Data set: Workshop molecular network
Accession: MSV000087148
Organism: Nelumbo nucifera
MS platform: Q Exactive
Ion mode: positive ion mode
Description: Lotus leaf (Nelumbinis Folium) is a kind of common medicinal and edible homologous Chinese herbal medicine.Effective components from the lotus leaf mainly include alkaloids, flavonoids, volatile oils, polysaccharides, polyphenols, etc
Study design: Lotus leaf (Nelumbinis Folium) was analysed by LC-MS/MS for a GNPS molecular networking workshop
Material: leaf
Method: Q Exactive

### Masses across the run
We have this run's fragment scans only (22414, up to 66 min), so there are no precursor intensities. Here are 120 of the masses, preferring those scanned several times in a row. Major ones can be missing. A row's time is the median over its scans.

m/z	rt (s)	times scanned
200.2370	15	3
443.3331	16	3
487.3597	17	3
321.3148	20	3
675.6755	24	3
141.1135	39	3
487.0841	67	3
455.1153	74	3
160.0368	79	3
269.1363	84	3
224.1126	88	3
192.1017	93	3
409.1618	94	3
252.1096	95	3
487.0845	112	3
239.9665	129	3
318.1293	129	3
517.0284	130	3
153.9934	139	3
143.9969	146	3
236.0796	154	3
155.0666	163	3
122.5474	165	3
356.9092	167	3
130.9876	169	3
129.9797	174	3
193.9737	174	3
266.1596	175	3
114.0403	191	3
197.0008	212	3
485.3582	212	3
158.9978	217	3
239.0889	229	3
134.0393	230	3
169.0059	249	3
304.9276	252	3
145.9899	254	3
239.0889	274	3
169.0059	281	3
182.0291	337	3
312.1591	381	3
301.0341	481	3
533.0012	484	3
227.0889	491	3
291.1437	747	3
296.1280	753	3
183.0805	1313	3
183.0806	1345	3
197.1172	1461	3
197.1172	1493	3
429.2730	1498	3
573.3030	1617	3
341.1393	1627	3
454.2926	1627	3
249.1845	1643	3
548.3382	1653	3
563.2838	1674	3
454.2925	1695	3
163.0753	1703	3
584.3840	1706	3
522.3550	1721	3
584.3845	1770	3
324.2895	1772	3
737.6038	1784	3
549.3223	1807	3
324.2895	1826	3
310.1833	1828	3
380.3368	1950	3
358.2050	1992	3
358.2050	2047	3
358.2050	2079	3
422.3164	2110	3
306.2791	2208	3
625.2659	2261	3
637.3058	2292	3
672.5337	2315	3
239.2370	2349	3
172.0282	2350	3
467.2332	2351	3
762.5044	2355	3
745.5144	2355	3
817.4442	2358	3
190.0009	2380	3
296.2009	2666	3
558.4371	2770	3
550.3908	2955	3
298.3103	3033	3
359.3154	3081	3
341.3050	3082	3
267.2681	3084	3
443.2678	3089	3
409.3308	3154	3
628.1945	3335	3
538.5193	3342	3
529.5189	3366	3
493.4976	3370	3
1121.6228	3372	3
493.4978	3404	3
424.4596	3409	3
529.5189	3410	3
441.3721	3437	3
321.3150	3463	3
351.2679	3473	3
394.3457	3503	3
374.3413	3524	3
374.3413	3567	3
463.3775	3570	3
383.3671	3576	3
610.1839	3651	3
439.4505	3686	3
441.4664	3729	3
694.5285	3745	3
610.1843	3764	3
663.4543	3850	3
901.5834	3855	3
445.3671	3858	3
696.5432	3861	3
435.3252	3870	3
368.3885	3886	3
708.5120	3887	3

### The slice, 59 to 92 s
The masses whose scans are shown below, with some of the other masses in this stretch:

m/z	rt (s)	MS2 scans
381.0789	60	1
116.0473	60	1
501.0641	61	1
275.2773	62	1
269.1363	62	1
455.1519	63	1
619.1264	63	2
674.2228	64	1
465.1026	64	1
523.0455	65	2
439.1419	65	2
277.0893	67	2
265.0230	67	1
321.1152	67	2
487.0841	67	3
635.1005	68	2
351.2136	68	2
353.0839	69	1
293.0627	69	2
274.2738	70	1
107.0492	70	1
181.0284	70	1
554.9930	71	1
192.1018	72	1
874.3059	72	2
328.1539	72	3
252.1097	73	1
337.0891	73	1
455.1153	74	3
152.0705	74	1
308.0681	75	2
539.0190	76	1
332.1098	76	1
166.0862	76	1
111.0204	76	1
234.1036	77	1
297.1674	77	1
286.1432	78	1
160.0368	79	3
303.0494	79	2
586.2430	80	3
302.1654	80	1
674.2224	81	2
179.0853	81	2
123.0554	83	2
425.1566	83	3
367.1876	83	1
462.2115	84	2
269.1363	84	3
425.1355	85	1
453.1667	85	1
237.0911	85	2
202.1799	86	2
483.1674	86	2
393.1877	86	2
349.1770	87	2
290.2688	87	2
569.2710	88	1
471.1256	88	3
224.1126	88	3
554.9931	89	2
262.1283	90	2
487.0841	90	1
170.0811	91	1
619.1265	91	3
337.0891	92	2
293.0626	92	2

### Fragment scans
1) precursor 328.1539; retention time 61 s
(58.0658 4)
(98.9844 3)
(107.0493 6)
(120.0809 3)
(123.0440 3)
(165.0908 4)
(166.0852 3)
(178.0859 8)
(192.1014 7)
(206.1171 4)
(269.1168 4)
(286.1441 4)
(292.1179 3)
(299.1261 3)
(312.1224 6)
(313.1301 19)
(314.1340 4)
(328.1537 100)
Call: Likely formula C19H21NO4 ([M+H]+, ion C19H22NO4+).
Assigned peaks: 58.0658 = C3H8N+; 107.0493 = C7H7O+; 120.0809 = C8H10N+; 123.0440 = C7H7O2+; 165.0908 = C10H13O2+; 178.0859 = C10H12NO2+; 192.1014 = C11H14NO2+; 206.1171 = C12H16NO2+; 269.1168 = C17H17O3+; 286.1441 = C17H20NO3+; 312.1224 = C18H18NO4+; 328.1537 = C19H22NO4+ (precursor)
Structure candidates for C19H21NO4 [M+H]+, most likely first: Spinosine, COc1cc2c(cc1OC)C1Cc3cc(O)c(O)cc3CN1CC2 (10%); something else (90%)

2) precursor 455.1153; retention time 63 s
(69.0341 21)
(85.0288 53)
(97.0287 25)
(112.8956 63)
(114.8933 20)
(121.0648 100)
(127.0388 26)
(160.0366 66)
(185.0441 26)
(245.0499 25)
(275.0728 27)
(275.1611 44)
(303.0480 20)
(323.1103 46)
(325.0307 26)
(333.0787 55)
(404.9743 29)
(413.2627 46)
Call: Tentative composition C18H24NaO12+.
Assigned peaks: 69.0341 = C4H5O+; 85.0288 = C4H5O2+; 97.0287 = C5H5O2+; 121.0648 = C8H9O+; 127.0388 = C6H7O3+; 185.0441 = C8H9O5+; 245.0499 = C6H13O10+; 303.0480 = C13H12NaO7+; 323.1103 = C14H20NaO7+; 333.0787 = C11H18NaO10+

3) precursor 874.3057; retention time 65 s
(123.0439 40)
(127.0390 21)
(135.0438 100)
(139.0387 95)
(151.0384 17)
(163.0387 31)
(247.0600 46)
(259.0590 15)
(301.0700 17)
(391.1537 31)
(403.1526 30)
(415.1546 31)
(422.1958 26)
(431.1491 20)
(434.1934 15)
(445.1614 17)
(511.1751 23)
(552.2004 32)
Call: By mass alone: 139.0387 C7H7O3+, 127.0390 C6H7O3+, 123.0439 C7H7O2+.

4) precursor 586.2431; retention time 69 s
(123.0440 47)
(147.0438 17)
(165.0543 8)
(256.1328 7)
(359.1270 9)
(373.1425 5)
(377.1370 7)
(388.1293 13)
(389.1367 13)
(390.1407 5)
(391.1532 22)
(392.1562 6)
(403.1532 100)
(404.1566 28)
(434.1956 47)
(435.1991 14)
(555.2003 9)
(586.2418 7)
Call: Likely formula C34H35NO8 ([M+H]+, ion C34H36NO8+).

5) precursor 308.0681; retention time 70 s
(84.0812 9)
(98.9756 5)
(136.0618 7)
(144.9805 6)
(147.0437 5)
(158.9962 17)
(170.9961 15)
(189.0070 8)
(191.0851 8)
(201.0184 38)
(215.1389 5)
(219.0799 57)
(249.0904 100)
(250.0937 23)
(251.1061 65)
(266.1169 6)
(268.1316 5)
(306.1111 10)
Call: By mass alone: 84.0812 C5H10N+.

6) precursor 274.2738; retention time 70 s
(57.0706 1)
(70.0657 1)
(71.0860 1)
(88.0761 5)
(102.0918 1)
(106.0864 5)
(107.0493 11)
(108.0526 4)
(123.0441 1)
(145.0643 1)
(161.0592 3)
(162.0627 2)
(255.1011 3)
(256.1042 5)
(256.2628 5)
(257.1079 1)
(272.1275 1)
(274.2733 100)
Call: Ion formula C16H36NO2+; adduct and structure open.

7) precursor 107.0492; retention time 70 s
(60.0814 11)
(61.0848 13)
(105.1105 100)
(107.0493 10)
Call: Tentative composition C7H7O+. May be an in-source fragment. Some main peaks are unassigned, so the spectrum may be mixed.

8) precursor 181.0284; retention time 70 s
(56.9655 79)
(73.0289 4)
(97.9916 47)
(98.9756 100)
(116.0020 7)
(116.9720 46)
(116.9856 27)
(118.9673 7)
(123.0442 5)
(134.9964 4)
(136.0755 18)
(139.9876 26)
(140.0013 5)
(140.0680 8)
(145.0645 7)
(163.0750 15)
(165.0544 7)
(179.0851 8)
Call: Probably not a sample metabolite as such: calcium adduct ion, CaC6H9N2O2+.

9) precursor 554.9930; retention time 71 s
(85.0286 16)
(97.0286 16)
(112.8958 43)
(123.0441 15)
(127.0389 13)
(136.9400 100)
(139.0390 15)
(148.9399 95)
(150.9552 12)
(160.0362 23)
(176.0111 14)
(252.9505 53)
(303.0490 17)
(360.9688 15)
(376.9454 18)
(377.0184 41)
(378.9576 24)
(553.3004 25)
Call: By mass alone: 139.0390 C7H7O3+, 127.0389 C6H7O3+, 123.0441 C7H7O2+, 97.0286 C5H5O2+, 85.0286 C4H5O2+.

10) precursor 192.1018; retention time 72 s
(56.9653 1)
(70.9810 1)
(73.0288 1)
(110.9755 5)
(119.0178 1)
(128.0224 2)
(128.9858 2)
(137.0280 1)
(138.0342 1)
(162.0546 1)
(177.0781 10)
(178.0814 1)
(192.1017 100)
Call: Tentative composition C11H14NO2+.
Assigned peaks: 73.0288 = C3H5O2+; 162.0546 = C9H8NO2+; 177.0781 = C10H11NO2+•; 192.1017 = C11H14NO2+ (precursor)

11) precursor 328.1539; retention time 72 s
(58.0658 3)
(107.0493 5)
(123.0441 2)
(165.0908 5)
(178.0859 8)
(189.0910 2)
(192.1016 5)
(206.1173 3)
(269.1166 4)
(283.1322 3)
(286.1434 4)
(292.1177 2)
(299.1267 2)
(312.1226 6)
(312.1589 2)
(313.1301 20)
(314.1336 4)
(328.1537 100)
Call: Likely formula C19H21NO4 ([M+H]+, ion C19H22NO4+).
Assigned peaks: 58.0658 = C3H8N+; 107.0493 = C7H7O+; 123.0441 = C7H7O2+; 165.0908 = C10H13O2+; 178.0859 = C10H12NO2+; 189.0910 = C12H13O2+; 192.1016 = C11H14NO2+; 206.1173 = C12H16NO2+; 269.1166 = C17H17O3+; 283.1322 = C18H19O3+; 286.1434 = C17H20NO3+; 312.1226 = C18H18NO4+; 328.1537 = C19H22NO4+ (precursor)
Structure candidates for C19H21NO4 [M+H]+, most likely first: Spinosine, COc1cc2c(cc1OC)C1Cc3cc(O)c(O)cc3CN1CC2 (10%); something else (90%)

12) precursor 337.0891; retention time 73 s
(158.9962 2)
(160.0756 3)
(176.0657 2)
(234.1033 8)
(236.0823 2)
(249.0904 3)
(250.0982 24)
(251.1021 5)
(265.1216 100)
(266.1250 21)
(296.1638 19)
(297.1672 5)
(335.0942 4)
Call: Tentative composition C14H18NaO8+. Another ion of the same compound would help confirm this. Some main peaks are unassigned, so the spectrum may be mixed.

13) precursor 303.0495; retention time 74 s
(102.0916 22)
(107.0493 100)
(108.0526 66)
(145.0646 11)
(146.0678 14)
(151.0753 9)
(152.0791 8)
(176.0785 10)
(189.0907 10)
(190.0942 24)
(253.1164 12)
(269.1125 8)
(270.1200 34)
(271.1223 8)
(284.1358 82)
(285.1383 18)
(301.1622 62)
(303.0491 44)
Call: By mass alone: 145.0646 C10H9O+, 107.0493 C7H7O+, 102.0916 C5H12NO+.

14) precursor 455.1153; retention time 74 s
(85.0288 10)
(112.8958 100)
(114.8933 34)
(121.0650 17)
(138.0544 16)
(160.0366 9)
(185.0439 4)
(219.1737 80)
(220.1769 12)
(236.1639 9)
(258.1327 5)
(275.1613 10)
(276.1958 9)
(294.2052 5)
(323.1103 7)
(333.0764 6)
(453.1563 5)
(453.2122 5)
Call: Tentative composition C18H24NaO12+. This scan alone may not settle the call.

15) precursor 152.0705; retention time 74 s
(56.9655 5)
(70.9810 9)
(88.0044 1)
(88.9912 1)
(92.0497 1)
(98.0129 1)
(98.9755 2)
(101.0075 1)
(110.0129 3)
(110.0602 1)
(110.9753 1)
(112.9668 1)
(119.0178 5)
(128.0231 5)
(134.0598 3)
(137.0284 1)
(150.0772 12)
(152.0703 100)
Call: Likely formula C8H9NO2 ([M+H]+, ion C8H10NO2+).

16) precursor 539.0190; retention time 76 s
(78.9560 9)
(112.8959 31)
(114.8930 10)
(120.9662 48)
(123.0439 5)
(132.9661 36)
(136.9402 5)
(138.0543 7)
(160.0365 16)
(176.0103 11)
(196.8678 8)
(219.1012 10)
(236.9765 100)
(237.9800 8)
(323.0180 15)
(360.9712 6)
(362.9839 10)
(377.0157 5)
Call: Likely inorganic or metal-containing ion. This scan alone may not settle the call.

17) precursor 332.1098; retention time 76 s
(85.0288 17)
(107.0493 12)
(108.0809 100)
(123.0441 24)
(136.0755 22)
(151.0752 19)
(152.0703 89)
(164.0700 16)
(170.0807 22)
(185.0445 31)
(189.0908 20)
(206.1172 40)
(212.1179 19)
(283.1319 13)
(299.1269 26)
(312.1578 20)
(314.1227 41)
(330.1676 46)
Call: By mass alone: 152.0703 C8H10NO2+, 136.0755 C8H10NO+, 123.0441 C7H7O2+, 108.0809 C7H10N+, 107.0493 C7H7O+, 85.0288 C4H5O2+.

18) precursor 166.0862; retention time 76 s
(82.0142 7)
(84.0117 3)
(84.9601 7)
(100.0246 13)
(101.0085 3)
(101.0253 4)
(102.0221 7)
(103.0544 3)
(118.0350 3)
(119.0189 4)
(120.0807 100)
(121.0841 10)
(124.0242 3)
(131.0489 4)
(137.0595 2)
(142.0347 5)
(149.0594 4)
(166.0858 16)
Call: Ion formula C9H12NO2+; adduct and structure open.
Assigned peaks: 120.0807 = C8H10N+; 166.0858 = C9H12NO2+ (precursor)

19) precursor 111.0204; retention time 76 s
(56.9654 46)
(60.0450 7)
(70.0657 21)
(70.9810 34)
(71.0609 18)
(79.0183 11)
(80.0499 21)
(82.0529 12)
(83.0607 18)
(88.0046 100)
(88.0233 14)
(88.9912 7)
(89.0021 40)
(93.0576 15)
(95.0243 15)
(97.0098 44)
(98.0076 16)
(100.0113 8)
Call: By mass alone: 95.0243 C4H3N2O+.

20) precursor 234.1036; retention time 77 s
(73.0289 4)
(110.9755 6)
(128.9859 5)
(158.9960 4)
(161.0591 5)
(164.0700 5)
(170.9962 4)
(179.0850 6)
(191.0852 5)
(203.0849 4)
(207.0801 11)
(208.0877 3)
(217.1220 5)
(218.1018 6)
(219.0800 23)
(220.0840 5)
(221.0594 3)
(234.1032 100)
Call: No annotation.

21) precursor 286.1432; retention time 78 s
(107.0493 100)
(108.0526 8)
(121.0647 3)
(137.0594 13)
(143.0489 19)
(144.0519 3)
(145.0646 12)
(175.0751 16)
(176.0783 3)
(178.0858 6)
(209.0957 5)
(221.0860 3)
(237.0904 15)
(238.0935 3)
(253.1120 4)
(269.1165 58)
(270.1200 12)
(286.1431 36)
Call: [M+H]+ of Coclaurine (C17H19NO3); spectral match. COc1cc2c(cc1O)C(Cc1ccc(O)cc1)NCC2 Regioisomers cannot be ruled out by MS2. Class: Organoheterocyclic compounds / Isoquinolines and derivatives.
Assigned peaks: 107.0493 = C7H7O+ hydroxybenzyl; 121.0647 = C8H9O+; 137.0594 = C8H9O2+; 143.0489 = C10H7O+; 145.0646 = C10H9O+; 175.0751 = C11H11O2+; 178.0858 = C10H12NO2+ (*C1NCCc2cc(OC)c(O)cc21); 209.0957 = C15H13O+; 237.0904 = C16H13O2+; 286.1431 = C17H20NO3+ (precursor)

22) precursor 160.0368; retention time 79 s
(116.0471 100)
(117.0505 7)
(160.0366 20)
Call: Likely formula C7H7NO2 ([M+Na]+, ion C7H7NNaO2+).
Assigned peaks: 116.0471 = C6H7NNa+; 160.0366 = C7H7NNaO2+ (precursor)
Structure candidates for C7H7NO2 [M+Na]+, most likely first: 3-Methylpicolinic acid, Cc1cccnc1C(=O)O (8%); 6-methylpyridine-2-carboxylic acid, Cc1cccc(C(=O)O)n1 (5%); something else (87%)

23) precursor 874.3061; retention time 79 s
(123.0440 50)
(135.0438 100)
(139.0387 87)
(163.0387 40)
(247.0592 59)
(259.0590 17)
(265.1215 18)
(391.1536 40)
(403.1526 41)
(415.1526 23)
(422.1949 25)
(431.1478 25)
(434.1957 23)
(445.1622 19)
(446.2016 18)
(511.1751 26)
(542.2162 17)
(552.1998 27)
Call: By mass alone: 139.0387 C7H7O3+, 123.0440 C7H7O2+.

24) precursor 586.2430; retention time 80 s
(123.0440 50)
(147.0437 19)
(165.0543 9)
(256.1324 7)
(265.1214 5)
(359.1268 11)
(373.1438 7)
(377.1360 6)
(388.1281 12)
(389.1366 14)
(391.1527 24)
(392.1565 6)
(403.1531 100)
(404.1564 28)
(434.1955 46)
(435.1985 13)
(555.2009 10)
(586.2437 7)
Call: Likely formula C34H35NO8 ([M+H]+, ion C34H36NO8+).

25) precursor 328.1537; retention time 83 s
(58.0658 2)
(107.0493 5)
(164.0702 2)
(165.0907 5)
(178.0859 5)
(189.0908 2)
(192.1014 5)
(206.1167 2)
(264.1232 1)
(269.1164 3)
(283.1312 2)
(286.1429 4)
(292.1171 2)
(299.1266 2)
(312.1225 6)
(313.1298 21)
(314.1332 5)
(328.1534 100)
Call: Likely formula C19H21NO4 ([M+H]+, ion C19H22NO4+).

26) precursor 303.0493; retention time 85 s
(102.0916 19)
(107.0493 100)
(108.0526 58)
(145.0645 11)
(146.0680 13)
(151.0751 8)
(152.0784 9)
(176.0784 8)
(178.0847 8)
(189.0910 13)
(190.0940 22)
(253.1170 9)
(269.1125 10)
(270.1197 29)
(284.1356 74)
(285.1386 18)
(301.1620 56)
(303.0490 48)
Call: By mass alone: 145.0645 C10H9O+, 107.0493 C7H7O+, 102.0916 C5H12NO+.

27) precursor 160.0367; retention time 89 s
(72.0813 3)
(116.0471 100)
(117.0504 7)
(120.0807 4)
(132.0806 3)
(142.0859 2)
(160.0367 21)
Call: Likely formula C7H7NO2 ([M+Na]+, ion C7H7NNaO2+).
Assigned peaks: 116.0471 = C6H7NNa+; 160.0367 = C7H7NNaO2+ (precursor)
Structure candidates for C7H7NO2 [M+Na]+, most likely first: 2-Pyridylacetic acid, O=C(O)Cc1ccccn1 (12%); 6-methylpyridine-2-carboxylic acid, Cc1cccc(C(=O)O)n1 (6%); something else (82%)

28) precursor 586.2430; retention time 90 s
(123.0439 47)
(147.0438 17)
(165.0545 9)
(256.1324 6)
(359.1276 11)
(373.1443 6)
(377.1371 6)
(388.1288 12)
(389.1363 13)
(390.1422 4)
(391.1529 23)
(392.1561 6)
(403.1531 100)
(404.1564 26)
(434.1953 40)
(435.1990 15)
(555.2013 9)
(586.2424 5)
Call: Likely formula C34H35NO8 ([M+H]+, ion C34H36NO8+).

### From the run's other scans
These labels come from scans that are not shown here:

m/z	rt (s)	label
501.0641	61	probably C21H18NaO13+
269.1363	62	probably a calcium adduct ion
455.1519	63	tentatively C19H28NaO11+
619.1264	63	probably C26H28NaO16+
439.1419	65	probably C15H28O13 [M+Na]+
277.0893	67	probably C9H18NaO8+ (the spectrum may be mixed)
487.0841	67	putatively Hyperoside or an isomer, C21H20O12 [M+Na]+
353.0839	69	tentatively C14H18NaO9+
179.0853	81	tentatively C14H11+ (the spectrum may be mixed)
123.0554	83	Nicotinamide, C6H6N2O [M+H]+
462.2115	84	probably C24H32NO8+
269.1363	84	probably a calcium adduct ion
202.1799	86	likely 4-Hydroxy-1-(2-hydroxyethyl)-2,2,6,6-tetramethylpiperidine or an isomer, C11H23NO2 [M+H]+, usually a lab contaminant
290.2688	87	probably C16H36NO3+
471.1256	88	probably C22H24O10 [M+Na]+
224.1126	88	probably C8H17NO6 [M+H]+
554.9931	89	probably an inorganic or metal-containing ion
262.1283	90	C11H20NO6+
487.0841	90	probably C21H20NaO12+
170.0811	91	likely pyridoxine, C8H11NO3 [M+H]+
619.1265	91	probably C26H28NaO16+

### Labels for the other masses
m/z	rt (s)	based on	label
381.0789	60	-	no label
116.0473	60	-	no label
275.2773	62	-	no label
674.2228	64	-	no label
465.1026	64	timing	probably [M+H]+ of the molecule that gives 487.0841 (putatively Hyperoside or an isomer)
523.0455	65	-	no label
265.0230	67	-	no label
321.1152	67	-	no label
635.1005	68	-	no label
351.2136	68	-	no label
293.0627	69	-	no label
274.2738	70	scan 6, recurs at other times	probably C16H36NO2+ (perhaps background, or a peak's tail)
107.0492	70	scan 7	tentatively C7H7O+ (the spectrum may be mixed)
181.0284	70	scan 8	probably a calcium adduct ion
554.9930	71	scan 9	no label
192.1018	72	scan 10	tentatively C11H14NO2+
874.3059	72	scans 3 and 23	no label
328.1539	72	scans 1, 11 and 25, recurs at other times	probably C19H21NO4 [M+H]+ (perhaps background, or a peak's tail)
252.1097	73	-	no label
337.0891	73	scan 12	tentatively C14H18NaO8+ (the spectrum may be mixed)
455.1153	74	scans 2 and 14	tentatively C18H24NaO12+
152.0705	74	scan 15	probably C8H9NO2 [M+H]+
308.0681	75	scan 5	no label
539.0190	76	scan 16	probably an inorganic or metal-containing ion
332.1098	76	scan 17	no label
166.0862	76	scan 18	C9H12NO2+
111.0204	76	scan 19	no label
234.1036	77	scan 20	no label
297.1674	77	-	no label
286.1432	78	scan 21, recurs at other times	putatively Coclaurine, C17H19NO3 [M+H]+ (perhaps background, or a peak's tail)
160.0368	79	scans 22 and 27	probably C7H7NO2 [M+Na]+
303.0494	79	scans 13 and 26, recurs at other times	no label (perhaps background, or a peak's tail)
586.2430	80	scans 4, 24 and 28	probably C34H35NO8 [M+H]+
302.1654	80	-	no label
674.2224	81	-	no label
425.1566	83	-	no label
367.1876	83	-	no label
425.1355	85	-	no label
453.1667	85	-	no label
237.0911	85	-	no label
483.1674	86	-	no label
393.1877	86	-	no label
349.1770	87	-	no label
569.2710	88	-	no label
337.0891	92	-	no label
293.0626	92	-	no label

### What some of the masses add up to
- At 67 s, 2 masses probably come from one molecule, putatively Hyperoside or an isomer (C21H20O12): 487.0841 [M+Na]+ and 465.1026 [M+H]+.